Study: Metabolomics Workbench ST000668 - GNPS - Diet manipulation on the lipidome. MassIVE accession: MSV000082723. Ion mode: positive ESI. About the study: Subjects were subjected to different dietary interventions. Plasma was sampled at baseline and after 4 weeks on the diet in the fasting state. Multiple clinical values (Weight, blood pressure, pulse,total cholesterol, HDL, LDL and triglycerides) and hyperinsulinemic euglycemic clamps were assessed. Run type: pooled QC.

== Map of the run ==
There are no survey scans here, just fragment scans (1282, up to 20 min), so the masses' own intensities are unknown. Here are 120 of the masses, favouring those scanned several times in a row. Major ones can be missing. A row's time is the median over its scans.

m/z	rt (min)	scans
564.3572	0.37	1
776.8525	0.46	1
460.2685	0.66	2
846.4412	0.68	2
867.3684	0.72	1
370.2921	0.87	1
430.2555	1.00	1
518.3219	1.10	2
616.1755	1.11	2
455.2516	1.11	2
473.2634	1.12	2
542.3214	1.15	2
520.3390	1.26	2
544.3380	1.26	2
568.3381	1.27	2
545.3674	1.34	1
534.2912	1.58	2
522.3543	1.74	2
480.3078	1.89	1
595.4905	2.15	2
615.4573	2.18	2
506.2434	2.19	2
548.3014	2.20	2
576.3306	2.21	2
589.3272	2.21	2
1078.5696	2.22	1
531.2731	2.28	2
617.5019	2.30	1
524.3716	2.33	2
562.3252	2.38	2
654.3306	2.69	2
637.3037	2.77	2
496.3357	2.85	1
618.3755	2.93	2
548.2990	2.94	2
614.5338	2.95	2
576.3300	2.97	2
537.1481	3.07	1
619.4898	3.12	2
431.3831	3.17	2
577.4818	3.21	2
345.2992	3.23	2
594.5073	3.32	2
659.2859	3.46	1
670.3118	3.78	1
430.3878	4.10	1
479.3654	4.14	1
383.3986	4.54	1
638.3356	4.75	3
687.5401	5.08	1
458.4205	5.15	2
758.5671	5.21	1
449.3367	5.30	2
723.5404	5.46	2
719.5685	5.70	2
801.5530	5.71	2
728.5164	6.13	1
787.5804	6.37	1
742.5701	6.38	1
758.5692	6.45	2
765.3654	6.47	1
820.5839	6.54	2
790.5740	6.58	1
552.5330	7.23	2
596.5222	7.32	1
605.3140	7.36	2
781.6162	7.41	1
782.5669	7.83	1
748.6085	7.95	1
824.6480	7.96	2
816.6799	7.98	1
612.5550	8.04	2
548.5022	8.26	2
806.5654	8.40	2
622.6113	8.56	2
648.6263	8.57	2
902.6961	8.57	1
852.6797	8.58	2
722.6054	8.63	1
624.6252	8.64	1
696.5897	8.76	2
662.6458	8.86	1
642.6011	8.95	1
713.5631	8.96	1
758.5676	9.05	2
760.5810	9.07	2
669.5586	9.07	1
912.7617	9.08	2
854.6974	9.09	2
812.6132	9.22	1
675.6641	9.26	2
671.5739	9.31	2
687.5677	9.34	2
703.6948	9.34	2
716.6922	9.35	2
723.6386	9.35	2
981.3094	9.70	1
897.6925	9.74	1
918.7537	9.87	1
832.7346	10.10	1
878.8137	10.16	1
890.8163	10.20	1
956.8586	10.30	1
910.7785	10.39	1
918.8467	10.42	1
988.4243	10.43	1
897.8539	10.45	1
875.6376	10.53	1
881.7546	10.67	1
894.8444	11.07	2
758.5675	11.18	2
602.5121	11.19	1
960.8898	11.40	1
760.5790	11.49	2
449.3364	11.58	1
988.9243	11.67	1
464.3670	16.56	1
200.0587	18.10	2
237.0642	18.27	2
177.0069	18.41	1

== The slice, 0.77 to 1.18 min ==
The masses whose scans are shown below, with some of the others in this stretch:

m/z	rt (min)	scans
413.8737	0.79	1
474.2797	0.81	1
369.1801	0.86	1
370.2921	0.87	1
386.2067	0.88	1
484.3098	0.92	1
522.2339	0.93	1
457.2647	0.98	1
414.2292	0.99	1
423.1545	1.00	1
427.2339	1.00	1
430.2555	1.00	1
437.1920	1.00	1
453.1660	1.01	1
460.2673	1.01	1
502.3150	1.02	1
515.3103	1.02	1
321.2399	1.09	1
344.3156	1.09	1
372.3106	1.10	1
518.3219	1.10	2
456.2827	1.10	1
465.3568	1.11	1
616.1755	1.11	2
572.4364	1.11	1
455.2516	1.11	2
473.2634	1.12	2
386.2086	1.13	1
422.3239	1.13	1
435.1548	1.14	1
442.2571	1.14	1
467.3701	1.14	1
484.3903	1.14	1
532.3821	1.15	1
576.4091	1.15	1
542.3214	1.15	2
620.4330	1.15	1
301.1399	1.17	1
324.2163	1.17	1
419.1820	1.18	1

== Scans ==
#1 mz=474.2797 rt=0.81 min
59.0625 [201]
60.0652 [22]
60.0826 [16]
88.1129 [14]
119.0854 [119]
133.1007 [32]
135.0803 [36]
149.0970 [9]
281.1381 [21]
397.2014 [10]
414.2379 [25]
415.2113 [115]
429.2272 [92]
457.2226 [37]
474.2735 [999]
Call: Small ions: 133.1007 C10H13+, 119.0854 C9H11+, 88.1129 C5H14N+.

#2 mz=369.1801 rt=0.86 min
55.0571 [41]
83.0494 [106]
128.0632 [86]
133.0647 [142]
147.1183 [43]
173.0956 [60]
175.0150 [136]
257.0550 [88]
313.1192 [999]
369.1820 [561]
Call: Best ion formula, uncertain: C21H25N2O4+. (p = 0.73).
Annotated peaks: 83.0494: C5H7O+; 133.0647: C9H9O+; 173.0956: C12H13O+; 257.0550: C13H9N2O4+; 313.1192: C17H17N2O4+ loss of C4H8; 369.1820: precursor

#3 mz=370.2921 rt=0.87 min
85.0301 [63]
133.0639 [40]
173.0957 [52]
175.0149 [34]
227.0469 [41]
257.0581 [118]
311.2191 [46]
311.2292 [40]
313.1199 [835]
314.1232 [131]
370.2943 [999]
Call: Best ion formula, uncertain: C21H40NO4+. The call may need more than this one scan.

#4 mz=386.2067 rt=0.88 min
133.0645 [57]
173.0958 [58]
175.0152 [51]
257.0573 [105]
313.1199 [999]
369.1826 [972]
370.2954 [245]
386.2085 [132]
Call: Best ion formula, uncertain: C19H33NO5P+. (p = 0.57).
Annotated peaks: 133.0645: C9H9O+; 173.0958: C12H13O+; 175.0152: C6H8O4P+; 257.0573: C11H14O5P+; 313.1199: C15H22O5P+ loss of C4H11N; 369.1826: C19H30O5P+ loss of NH3; 386.2085: precursor

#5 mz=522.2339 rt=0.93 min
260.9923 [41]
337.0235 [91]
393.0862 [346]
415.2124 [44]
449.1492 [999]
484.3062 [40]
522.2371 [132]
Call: Formula candidates: C23H40NO10S+, score 0.13.

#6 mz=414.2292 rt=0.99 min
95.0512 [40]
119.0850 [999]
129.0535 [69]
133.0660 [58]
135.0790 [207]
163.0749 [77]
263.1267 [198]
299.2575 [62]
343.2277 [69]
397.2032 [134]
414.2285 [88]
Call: C24H32NO5+; most likely C24H28O5 as [M+NH4]+. No structure assigned. (p = 0.83).
Annotated peaks: 119.0850: C9H11+; 129.0535: C6H9O3+; 135.0790: C9H11O+; 163.0749: C10H11O2+; 263.1267: C15H19O4+; 343.2277: C22H31O3+ loss of C2HNO2; 397.2032: C24H29O5+ loss of NH3; 414.2285: precursor

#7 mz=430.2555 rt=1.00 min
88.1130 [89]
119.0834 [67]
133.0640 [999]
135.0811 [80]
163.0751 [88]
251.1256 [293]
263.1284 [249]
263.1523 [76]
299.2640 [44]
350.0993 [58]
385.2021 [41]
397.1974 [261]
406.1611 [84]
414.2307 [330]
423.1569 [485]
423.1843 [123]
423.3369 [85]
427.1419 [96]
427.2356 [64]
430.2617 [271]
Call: Small ions: 135.0811 C9H11O+, 88.1130 C5H14N+.

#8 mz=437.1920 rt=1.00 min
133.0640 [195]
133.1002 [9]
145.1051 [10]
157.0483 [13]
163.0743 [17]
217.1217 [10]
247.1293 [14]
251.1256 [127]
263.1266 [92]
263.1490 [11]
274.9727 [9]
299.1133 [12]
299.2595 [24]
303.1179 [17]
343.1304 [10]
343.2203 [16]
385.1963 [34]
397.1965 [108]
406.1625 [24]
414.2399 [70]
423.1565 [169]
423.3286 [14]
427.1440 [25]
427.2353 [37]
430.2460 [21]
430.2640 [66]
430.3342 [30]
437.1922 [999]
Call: Best ion formula, uncertain: C24H30NaO6+. (p = 0.57).
Annotated peaks: 133.0640: C9H9O+; 133.1002: C10H13+; 157.0483: C7H9O4+; 163.0743: C10H11O2+; 217.1217: C14H17O2+; 247.1293: C13H20NaO3+; 263.1490: C12H23O6+; 303.1179: C15H20NaO5+; 437.1922: precursor

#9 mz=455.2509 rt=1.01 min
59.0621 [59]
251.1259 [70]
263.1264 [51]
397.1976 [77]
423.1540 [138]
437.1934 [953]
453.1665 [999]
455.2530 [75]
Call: Best ion formula, uncertain: C26H35N2O5+. Another ion of the same compound would help confirm this. Much of the strong signal is not assigned to this ion.

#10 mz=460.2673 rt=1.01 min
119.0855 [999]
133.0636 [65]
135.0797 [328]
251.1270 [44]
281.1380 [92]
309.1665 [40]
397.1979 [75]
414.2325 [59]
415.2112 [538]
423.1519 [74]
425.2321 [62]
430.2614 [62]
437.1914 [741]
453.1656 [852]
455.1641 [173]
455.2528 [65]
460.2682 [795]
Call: Losses from the precursor: C2H7N to 415.2112. Small ions: 119.0855 C9H11+.

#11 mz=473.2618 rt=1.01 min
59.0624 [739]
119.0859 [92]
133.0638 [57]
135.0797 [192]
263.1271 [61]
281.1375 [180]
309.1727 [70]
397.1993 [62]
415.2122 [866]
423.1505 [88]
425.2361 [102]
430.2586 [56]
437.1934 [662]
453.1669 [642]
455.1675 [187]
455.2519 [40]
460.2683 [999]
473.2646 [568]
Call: Best ion formula, uncertain: C22H43NaO7P+. Another ion of the same compound would help confirm this. Much of the strong signal is not assigned to this ion.

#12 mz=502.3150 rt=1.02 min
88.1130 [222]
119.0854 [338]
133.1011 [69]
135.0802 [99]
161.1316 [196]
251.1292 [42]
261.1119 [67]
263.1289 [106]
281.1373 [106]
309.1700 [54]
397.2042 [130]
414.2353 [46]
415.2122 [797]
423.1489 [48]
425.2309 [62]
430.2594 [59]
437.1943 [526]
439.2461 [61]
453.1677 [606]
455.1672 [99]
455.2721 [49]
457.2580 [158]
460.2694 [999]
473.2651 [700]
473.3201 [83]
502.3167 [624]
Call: Best ion formula, uncertain: C29H44NO6+. (p = 0.54).
Annotated peaks: 88.1130: C5H14N+; 119.0854: C9H11+; 133.1011: C10H13+; 135.0802: C9H11O+; 161.1316: C12H17+; 251.1292: C14H19O4+; 261.1119: C15H17O4+; 263.1289: C15H19O4+; 281.1373: C15H21O5+; 309.1700: C17H25O5+; 415.2122: C24H31O6+ loss of C5H13N; 425.2309: C26H33O5+; 430.2594: C25H36NO5+ loss of C4H8O; 439.2461: C27H35O5+; 457.2580: C27H37O6+ loss of C2H7N; 460.2694: C26H38NO6+ loss of C3H6; 502.3167: precursor

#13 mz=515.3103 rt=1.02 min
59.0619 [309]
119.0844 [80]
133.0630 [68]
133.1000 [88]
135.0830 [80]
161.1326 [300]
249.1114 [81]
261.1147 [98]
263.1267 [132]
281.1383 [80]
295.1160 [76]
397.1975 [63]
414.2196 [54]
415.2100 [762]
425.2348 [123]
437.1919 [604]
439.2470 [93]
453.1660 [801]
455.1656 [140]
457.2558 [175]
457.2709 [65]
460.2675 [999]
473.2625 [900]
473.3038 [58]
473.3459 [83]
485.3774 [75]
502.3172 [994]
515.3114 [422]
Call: Losses from the precursor: C3H6 to 473.2625. Small ions: 161.1326 C12H17+.

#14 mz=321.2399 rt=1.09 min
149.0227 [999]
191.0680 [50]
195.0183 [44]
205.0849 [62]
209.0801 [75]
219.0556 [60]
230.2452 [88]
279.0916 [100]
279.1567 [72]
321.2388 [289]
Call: Best ion formula, uncertain: C18H34NaO3+. Another ion of the same compound would help confirm this.

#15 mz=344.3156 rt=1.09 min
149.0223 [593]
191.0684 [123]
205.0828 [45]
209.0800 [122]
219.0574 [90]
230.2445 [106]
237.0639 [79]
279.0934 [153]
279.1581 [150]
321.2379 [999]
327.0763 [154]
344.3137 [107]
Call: Best ion formula, uncertain: C20H42NO3+. Much of the strong signal is not assigned to this ion.

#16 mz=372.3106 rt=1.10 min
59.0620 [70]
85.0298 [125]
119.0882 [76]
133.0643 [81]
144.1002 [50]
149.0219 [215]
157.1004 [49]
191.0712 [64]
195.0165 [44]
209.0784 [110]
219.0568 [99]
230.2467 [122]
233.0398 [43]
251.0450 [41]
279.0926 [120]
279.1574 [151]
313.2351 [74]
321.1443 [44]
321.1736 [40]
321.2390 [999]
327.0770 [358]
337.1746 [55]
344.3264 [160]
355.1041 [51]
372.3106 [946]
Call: Best ion formula, uncertain: C21H42NO4+. A better scan would help confirm this. Much of the strong signal is not assigned to this ion.

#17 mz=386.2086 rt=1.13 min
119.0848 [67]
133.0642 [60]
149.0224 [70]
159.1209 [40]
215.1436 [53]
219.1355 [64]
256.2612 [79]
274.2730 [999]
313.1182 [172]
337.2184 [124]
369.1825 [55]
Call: Best ion formula, uncertain: C21H28N3O4+. A better scan would help confirm this. Much of the strong signal is not assigned to this ion.

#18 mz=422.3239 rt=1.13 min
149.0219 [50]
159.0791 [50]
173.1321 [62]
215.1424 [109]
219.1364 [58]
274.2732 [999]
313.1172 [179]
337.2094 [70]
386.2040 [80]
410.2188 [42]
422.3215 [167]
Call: Formula candidates: C25H44NO4+, score 0.47. Small ions: 173.1321 C13H17+.

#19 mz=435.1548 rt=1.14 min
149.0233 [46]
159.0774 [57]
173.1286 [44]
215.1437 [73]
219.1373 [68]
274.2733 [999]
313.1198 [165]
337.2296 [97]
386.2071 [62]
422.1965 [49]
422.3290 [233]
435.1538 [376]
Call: Best ion formula, uncertain: C22H28O7P+. May be an in-source fragment. Much of the strong signal is not assigned to this ion.

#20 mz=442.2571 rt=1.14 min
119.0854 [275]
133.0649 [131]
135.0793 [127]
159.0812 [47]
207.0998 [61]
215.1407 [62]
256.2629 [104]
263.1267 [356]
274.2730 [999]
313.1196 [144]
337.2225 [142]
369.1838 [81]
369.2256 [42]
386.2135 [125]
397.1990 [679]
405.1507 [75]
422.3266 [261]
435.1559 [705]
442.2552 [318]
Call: Losses from the precursor: C2H7N to 397.1990. Small ions: 119.0854 C9H11+.

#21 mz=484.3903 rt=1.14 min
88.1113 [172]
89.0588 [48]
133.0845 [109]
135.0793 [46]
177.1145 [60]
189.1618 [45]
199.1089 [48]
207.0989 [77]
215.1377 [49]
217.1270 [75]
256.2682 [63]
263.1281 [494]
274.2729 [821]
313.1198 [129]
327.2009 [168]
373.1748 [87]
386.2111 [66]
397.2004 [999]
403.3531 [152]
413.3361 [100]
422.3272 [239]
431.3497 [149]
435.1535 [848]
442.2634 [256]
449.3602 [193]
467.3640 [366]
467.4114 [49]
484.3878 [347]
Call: Losses from the precursor: NH3 to 467.3640. Small ions: 88.1113 C5H14N+.

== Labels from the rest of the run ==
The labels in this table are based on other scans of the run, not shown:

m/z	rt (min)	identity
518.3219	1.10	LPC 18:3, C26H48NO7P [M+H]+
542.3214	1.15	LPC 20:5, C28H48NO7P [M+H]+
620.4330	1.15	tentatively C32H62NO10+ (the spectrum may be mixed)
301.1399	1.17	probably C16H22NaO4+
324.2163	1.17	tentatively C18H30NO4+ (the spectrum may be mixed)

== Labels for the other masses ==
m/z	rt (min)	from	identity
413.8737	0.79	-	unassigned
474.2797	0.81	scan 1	unassigned
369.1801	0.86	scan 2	tentatively C21H25N2O4+
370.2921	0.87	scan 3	tentatively C21H40NO4+
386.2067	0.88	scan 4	tentatively C19H33NO5P+
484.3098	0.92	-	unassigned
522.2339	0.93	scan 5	unassigned
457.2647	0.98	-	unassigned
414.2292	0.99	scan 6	probably C24H28O5 [M+NH4]+
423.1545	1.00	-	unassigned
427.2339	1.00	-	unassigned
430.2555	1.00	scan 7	unassigned
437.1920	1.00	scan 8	tentatively C24H30NaO6+
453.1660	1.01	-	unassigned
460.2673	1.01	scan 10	unassigned
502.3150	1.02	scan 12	tentatively C29H44NO6+
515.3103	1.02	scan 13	unassigned
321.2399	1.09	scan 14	tentatively C18H34NaO3+
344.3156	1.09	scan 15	tentatively C20H42NO3+ (the spectrum may be mixed)
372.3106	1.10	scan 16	tentatively C21H42NO4+ (the spectrum may be mixed)
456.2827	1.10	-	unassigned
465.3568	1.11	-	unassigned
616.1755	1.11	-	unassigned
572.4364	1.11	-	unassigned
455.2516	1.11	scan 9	tentatively C26H35N2O5+ (the spectrum may be mixed)
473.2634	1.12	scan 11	tentatively C22H43NaO7P+ (the spectrum may be mixed)
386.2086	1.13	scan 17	tentatively C21H28N3O4+ (the spectrum may be mixed)
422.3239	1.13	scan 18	unassigned
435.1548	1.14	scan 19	tentatively C22H28O7P+ (the spectrum may be mixed)
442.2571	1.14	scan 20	unassigned
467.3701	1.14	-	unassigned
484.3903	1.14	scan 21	unassigned
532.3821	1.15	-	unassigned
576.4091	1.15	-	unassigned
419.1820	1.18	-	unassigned